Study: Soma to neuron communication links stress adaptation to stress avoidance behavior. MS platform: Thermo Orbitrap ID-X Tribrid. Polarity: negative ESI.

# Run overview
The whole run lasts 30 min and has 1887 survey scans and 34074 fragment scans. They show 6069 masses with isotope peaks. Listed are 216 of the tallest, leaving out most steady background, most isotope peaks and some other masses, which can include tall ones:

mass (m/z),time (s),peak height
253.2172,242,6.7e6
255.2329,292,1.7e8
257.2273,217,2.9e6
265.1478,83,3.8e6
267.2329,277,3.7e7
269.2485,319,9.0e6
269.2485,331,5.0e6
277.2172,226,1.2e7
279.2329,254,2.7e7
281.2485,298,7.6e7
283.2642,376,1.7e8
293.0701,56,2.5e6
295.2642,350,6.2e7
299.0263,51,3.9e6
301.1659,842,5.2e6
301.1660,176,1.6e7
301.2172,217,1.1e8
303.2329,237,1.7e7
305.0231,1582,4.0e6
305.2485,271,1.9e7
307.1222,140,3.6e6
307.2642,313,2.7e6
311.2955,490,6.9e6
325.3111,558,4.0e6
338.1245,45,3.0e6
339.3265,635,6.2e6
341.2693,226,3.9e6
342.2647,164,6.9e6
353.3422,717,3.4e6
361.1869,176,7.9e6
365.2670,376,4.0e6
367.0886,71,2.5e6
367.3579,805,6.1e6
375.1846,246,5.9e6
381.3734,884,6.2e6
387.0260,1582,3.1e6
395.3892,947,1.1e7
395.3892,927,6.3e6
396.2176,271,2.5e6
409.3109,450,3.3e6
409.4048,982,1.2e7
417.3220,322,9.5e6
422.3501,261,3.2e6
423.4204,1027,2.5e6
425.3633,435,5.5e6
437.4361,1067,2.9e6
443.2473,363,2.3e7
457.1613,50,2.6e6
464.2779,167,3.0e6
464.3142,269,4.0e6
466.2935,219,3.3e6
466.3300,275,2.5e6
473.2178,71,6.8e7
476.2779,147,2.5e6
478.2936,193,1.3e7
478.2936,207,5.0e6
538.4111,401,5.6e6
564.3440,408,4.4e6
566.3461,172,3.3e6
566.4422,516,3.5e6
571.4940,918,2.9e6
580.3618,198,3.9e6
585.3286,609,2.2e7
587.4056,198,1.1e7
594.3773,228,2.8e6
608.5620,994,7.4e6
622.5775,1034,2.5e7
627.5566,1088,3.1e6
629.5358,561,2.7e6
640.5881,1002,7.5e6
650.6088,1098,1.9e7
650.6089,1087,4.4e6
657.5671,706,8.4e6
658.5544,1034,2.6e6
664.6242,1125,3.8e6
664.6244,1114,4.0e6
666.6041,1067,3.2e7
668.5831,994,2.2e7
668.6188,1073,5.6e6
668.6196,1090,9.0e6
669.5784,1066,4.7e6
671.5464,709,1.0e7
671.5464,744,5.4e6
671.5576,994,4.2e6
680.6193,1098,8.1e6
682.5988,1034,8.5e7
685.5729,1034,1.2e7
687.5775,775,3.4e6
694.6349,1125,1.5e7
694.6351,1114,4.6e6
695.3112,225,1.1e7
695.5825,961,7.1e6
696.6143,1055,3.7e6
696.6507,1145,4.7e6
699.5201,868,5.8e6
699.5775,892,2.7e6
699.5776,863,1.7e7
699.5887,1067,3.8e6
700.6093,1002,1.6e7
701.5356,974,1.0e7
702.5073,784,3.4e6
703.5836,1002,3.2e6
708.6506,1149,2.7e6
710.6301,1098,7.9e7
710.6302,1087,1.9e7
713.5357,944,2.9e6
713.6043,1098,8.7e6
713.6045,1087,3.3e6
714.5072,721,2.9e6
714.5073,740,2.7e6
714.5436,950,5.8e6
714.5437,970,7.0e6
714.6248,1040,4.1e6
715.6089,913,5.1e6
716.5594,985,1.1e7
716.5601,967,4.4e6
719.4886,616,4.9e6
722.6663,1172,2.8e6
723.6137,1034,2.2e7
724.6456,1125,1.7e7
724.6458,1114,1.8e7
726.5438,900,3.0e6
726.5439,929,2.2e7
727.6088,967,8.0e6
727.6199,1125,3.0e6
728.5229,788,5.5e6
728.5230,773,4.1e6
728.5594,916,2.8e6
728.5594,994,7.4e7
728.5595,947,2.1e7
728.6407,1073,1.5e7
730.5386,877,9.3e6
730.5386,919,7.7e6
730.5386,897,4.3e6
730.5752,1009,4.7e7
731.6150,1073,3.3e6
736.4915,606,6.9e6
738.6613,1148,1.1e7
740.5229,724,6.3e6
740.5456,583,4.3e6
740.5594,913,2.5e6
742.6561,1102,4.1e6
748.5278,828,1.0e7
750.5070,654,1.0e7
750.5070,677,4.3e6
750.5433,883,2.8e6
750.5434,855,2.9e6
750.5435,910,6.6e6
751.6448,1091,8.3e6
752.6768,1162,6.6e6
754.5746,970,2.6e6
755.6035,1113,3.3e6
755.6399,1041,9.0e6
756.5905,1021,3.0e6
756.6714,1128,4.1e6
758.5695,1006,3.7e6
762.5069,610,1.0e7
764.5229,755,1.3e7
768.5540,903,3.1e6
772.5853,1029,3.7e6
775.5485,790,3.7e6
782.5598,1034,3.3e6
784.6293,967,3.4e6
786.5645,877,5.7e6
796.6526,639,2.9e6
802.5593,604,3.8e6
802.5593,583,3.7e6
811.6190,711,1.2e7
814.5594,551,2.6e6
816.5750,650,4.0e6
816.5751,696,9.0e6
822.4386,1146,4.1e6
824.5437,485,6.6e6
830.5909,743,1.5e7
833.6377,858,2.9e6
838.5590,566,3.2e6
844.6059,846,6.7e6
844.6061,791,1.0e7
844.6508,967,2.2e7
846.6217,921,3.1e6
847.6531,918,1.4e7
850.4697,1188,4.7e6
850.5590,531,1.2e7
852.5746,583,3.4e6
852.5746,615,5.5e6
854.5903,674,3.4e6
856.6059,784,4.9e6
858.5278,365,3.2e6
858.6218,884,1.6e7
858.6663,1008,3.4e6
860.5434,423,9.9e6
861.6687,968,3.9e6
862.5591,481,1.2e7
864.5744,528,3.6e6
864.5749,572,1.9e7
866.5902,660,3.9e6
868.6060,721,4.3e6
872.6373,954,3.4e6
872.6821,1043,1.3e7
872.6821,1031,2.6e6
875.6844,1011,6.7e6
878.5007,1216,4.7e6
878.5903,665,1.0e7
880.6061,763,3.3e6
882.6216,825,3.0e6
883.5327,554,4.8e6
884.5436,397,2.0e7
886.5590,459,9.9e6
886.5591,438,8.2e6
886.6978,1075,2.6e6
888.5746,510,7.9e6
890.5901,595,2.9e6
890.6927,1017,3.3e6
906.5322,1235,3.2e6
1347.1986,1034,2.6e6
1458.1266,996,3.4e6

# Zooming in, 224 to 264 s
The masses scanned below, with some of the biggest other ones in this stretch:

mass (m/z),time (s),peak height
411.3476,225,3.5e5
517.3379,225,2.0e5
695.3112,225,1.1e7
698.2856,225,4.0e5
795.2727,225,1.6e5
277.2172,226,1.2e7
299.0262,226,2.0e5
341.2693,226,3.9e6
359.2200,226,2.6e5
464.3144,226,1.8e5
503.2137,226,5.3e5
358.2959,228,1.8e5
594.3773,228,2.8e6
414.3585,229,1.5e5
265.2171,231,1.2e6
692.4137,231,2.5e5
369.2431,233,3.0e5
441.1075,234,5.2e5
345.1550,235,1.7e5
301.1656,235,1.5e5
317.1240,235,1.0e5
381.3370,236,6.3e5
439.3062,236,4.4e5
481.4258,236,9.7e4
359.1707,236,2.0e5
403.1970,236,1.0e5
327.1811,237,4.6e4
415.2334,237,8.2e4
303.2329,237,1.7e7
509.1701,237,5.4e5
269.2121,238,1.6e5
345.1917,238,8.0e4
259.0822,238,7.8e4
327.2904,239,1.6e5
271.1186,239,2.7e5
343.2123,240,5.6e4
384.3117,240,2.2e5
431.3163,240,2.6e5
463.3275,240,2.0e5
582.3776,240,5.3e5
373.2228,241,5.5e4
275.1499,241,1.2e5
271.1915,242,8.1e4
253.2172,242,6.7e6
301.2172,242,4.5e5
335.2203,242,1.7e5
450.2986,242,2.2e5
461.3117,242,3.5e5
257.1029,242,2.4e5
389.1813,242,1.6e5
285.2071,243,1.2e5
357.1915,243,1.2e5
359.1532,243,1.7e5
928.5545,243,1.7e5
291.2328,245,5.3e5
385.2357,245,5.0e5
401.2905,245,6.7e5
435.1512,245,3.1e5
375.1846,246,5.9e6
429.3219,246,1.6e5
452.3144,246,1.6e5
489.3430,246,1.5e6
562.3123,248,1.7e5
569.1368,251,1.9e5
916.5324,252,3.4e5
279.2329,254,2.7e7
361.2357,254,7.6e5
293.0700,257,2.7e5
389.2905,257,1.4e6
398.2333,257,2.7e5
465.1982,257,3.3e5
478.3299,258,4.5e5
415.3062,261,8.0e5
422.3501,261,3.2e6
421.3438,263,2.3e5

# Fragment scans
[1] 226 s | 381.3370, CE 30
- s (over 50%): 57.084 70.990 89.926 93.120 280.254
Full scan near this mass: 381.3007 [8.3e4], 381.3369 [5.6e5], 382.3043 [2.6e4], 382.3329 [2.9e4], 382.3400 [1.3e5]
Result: Ion formula C24H45O3-; adduct and structure open. This scan alone may not settle the call. Some main peaks are unassigned, so the spectrum may be mixed.

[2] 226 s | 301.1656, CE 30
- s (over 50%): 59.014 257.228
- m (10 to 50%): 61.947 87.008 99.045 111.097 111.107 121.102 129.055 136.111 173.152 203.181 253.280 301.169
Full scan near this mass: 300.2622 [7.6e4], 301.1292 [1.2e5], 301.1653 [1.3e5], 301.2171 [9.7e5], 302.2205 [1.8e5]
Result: Ion formula C15H25O6-; adduct and structure open. This scan alone may not settle the call. The spectrum may be mixed.

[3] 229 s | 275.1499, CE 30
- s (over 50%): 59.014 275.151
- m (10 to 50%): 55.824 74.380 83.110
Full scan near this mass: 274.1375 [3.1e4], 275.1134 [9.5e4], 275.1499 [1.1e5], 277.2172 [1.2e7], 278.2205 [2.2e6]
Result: Ion formula C13H23O6-; adduct and structure open. This scan alone may not settle the call. Confidence 0.97. The spectrum may be mixed.
Peaks: 275.151: C13H23O6- precursor | 59.014: C2H3O2-

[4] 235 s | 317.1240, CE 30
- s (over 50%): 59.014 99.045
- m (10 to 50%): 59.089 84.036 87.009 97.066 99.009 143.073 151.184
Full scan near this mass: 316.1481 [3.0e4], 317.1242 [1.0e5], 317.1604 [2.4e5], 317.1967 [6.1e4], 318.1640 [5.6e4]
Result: Ion formula C14H21O8-; adduct and structure open. Confidence 0.94.
Peaks: 99.045: C5H7O2- | 99.009: C4H3O3- | 97.066: C6H9O- | 87.009: C3H3O3- | 59.014: C2H3O2-

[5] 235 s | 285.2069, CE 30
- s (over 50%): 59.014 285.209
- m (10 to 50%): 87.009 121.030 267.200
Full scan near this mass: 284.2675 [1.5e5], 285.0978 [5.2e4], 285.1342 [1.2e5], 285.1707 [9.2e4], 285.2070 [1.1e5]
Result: Ion formula C16H29O4-; adduct and structure open. Confidence 1.00.
Peaks: 285.209: C16H29O4- precursor | 121.030: C7H5O2- | 87.009: C3H3O3- | 59.014: C2H3O2-

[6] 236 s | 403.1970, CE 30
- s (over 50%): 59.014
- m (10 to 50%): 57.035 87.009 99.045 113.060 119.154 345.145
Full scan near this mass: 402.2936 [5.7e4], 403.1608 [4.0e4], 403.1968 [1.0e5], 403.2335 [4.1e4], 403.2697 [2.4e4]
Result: Ion formula C19H31O9-; adduct and structure open. Confidence 0.96.
Peaks: 113.060: C6H9O2- | 99.045: C5H7O2- | 87.009: C3H3O3- | 59.014: C2H3O2- | 57.035: C3H5O-

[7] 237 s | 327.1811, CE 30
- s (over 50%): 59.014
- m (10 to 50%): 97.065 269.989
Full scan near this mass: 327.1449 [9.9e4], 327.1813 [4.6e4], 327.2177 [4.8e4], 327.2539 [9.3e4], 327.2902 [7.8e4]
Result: Ion formula C17H27O6-; adduct and structure open. Confidence 0.95.
Peaks: 97.065: C6H9O- | 59.014: C2H3O2-

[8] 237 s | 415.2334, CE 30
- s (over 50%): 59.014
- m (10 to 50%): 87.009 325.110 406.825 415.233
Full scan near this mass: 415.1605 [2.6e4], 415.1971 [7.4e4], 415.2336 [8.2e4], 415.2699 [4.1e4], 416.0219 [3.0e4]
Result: Ion formula C21H35O8-; adduct and structure open. Confidence 0.91.
Peaks: 415.233: C21H35O8- precursor | 87.009: C3H3O3- | 59.014: C2H3O2-

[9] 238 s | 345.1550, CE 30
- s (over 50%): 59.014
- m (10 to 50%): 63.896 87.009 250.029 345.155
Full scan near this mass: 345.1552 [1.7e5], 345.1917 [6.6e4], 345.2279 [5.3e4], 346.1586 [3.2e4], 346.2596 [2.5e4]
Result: Ion formula C16H25O8-; adduct and structure open. Confidence 0.90.
Peaks: 345.155: C16H25O8- precursor | 87.009: C3H3O3- | 59.014: C2H3O2-

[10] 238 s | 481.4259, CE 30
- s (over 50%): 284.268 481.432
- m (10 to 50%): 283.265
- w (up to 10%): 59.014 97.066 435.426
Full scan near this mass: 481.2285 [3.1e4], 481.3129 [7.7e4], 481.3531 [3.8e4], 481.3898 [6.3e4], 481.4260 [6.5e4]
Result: No confident match or formula. The spectrum may be mixed.

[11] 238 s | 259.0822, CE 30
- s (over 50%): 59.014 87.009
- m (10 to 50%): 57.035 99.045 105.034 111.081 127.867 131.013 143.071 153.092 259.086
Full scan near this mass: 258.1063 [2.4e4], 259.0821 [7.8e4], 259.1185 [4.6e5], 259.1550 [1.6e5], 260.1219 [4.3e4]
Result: Ion formula C11H15O7-; adduct and structure open. Confidence 0.99.
Peaks: 153.092: C9H13O2- | 143.071: C7H11O3- | 111.081: C7H11O- | 99.045: C5H7O2- | 87.009: C3H3O3- | 59.014: C2H3O2- | 57.035: C3H5O-

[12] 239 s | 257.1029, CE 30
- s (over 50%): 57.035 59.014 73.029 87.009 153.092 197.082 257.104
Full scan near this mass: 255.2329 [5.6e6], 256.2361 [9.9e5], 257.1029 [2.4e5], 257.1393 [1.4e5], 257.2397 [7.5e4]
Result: Ion formula C12H17O6-; adduct and structure open. Confidence 0.99.
Peaks: 257.104: C12H17O6- precursor | 197.082: C10H13O4- (loss of C2H4O2) | 153.092: C9H13O2- | 87.009: C3H3O3- | 73.029: C3H5O2- | 59.014: C2H3O2- | 57.035: C3H5O-

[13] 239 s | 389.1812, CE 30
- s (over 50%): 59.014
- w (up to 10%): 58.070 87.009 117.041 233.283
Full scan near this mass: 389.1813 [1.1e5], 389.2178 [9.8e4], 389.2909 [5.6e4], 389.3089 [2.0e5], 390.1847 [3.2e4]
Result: Ion formula C18H29O9-; adduct and structure open. Confidence 0.94.
Peaks: 87.009: C3H3O3- | 59.014: C2H3O2-

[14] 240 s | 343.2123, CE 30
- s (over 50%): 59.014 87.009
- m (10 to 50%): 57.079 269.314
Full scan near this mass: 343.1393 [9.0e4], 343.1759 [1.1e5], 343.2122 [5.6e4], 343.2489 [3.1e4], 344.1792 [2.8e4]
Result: Ion formula C18H31O6-; adduct and structure open. Confidence 0.93.
Peaks: 87.009: C3H3O3- | 59.014: C2H3O2-

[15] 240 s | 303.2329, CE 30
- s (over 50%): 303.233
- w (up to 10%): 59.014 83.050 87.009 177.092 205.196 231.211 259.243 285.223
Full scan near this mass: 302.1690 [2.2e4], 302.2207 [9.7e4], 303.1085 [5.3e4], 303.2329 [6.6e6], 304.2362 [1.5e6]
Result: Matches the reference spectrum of FA 20:4: C20H32O2, ion [M-H]-. The chain is known only by its carbons and double bonds.
Peaks: 303.233: C20H31O2- precursor | 285.223: C20H29O- (loss of H2O) | 259.243: C19H31- (loss of CO2) | 231.211: C17H27- (loss of C3H4O2) | 205.196: C15H25- (loss of C5H6O2) | 177.092: C11H13O2- | 83.050: C5H7O- | 59.014: C2H3O2-

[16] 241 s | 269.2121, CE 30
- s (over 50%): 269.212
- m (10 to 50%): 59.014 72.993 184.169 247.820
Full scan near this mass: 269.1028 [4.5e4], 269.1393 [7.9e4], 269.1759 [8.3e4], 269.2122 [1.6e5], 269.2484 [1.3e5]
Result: Tentative composition C16H29O3-. Confidence 0.82. The spectrum may be mixed.
Peaks: 269.212: C16H29O3- precursor | 72.993: C2HO3- | 59.014: C2H3O2-

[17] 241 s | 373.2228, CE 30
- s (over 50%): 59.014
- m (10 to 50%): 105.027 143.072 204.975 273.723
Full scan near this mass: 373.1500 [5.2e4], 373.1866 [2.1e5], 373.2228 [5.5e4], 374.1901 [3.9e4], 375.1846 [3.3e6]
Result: Tentative composition C19H33O7-. Confidence 0.82. The spectrum may be mixed.
Peaks: 143.072: C7H11O3- | 59.014: C2H3O2-

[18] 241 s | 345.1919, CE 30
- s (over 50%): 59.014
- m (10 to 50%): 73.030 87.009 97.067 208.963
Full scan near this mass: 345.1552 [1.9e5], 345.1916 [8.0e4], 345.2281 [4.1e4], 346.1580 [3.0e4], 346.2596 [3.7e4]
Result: Ion formula C17H29O7-; adduct and structure open. Confidence 0.99.
Peaks: 97.067: C6H9O- | 87.009: C3H3O3- | 73.030: C3H5O2- | 59.014: C2H3O2-

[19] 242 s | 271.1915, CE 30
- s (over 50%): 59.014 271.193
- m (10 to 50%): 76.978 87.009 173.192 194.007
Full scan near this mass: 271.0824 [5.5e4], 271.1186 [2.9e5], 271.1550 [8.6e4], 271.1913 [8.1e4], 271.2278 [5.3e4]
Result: Ion formula C15H27O4-; adduct and structure open. Confidence 0.91.
Peaks: 271.193: C15H27O4- precursor | 173.192: C11H25O- (loss of C4H2O3) | 87.009: C3H3O3- | 59.014: C2H3O2-

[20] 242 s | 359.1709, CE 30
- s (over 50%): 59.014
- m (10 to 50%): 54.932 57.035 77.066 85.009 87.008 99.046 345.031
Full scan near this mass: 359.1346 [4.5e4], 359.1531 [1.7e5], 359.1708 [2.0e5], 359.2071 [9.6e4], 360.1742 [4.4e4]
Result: Ion formula C17H27O8-; adduct and structure open. Confidence 0.99.
Peaks: 99.046: C5H7O2- | 87.008: C3H3O3- | 59.014: C2H3O2- | 57.035: C3H5O-

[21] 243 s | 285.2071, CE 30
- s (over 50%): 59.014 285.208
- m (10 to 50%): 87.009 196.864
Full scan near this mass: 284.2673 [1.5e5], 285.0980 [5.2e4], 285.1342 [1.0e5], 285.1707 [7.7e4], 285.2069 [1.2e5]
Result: Ion formula C16H29O4-; adduct and structure open. Confidence 0.94.
Peaks: 285.208: C16H29O4- precursor | 87.009: C3H3O3- | 59.014: C2H3O2-

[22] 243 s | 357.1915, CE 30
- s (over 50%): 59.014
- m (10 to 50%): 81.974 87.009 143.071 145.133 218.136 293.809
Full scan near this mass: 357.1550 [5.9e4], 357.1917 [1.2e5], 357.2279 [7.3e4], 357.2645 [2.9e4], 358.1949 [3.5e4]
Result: Ion formula C18H29O7-; adduct and structure open. Confidence 0.99.
Peaks: 143.071: C7H11O3- | 87.009: C3H3O3- | 59.014: C2H3O2-

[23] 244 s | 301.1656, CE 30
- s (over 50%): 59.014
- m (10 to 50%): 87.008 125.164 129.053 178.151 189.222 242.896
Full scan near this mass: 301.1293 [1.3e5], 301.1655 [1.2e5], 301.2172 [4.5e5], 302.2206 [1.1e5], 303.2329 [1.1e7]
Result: Tentative composition C15H25O6-. Confidence 0.74. The spectrum may be mixed.
Peaks: 87.008: C3H3O3- | 59.014: C2H3O2-

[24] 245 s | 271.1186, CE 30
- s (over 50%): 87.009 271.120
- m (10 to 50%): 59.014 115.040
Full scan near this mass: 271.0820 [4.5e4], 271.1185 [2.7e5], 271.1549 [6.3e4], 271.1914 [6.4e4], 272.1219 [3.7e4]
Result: Ion formula C13H19O6-; adduct and structure open. Confidence 0.97.
Peaks: 271.120: C13H19O6- precursor | 115.040: C5H7O3- | 87.009: C3H3O3- | 59.014: C2H3O2-

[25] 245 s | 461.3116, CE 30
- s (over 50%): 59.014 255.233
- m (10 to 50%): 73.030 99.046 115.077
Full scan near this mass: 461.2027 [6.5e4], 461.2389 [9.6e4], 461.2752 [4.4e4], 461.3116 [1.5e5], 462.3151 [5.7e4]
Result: Ion formula C24H45O8-; adduct and structure open. This ion alone may not settle the call. Confidence 0.95.
Peaks: 255.233: C16H31O2- | 115.077: C6H11O2- | 99.046: C5H7O2- | 73.030: C3H5O2- | 59.014: C2H3O2-

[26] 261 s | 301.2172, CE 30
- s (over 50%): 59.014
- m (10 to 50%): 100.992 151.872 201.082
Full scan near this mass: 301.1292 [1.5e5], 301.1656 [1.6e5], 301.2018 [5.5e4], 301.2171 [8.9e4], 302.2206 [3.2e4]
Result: Tentative composition C20H29O2-. This scan alone may not settle the call. Confidence 0.86. The spectrum may be mixed.
Peaks: 59.014: C2H3O2-

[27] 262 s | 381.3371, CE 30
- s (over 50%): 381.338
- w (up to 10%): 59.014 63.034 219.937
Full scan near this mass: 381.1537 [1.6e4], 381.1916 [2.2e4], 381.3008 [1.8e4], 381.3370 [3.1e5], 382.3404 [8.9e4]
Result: Tentative composition C24H45O3-. This scan alone may not settle the call.

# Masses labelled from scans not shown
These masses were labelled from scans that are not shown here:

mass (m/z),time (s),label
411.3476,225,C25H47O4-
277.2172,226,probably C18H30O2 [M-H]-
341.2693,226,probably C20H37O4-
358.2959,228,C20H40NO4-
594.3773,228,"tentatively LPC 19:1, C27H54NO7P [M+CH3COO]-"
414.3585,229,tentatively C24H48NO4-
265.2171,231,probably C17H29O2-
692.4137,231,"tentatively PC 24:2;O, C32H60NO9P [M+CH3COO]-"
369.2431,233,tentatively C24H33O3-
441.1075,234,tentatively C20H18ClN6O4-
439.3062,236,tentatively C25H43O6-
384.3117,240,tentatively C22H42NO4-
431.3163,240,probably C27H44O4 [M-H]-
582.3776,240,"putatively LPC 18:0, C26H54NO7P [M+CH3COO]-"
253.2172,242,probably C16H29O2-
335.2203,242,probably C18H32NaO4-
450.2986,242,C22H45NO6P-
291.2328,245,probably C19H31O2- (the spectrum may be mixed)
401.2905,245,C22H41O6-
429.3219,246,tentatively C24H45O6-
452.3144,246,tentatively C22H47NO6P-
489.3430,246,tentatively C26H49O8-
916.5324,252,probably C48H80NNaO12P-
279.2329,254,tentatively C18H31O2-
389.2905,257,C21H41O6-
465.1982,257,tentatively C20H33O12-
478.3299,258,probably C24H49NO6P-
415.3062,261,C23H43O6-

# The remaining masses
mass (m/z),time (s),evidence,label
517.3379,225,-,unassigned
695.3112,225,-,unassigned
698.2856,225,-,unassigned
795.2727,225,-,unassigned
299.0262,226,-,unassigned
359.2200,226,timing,probably [M-H+CH3COONa]- of the molecule that gives 277.2172 (C18H30O2)
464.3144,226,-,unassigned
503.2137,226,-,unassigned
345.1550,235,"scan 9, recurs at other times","C16H25O8- (perhaps background, or a peak's tail)"
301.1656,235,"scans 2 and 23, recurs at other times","probably C15H25O6- (the spectrum may be mixed) (perhaps background, or a peak's tail)"
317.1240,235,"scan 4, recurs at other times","C14H21O8- (perhaps background, or a peak's tail)"
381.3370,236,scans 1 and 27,probably C24H45O3- (the spectrum may be mixed)
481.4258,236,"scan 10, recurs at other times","unassigned (perhaps background, or a peak's tail)"
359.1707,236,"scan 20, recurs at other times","C17H27O8- (perhaps background, or a peak's tail)"
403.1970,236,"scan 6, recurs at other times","C19H31O9- (perhaps background, or a peak's tail)"
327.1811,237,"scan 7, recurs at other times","C17H27O6- (perhaps background, or a peak's tail)"
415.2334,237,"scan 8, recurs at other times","C21H35O8- (perhaps background, or a peak's tail)"
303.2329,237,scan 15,"putatively FA 20:4, C20H32O2 [M-H]-"
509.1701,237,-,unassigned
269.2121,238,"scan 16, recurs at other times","tentatively C16H29O3- (the spectrum may be mixed) (perhaps background, or a peak's tail)"
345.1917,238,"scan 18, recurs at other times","C17H29O7- (perhaps background, or a peak's tail)"
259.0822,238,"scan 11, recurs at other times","C11H15O7- (perhaps background, or a peak's tail)"
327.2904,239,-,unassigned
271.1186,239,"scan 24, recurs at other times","C13H19O6- (perhaps background, or a peak's tail)"
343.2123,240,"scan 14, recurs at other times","C18H31O6- (perhaps background, or a peak's tail)"
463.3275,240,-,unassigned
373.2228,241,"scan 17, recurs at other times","tentatively C19H33O7- (the spectrum may be mixed) (perhaps background, or a peak's tail)"
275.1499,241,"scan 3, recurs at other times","probably C13H23O6- (the spectrum may be mixed) (perhaps background, or a peak's tail)"
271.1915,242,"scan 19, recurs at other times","C15H27O4- (perhaps background, or a peak's tail)"
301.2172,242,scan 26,tentatively C20H29O2- (the spectrum may be mixed)
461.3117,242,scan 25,probably C24H45O8-
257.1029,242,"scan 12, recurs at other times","C12H17O6- (perhaps background, or a peak's tail)"
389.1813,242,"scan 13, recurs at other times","C18H29O9- (perhaps background, or a peak's tail)"
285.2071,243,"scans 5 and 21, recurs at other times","C16H29O4- (perhaps background, or a peak's tail)"
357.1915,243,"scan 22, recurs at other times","C18H29O7- (perhaps background, or a peak's tail)"
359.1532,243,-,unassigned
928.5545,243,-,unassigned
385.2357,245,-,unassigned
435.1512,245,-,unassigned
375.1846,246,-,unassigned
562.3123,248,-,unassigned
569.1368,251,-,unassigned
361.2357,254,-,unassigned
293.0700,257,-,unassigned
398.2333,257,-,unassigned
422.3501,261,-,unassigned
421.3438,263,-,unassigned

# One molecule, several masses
- At 226 s, 2 masses probably come from one molecule, C18H30O2: 277.2172 [M-H]- and 359.2200 [M-H+CH3COONa]-.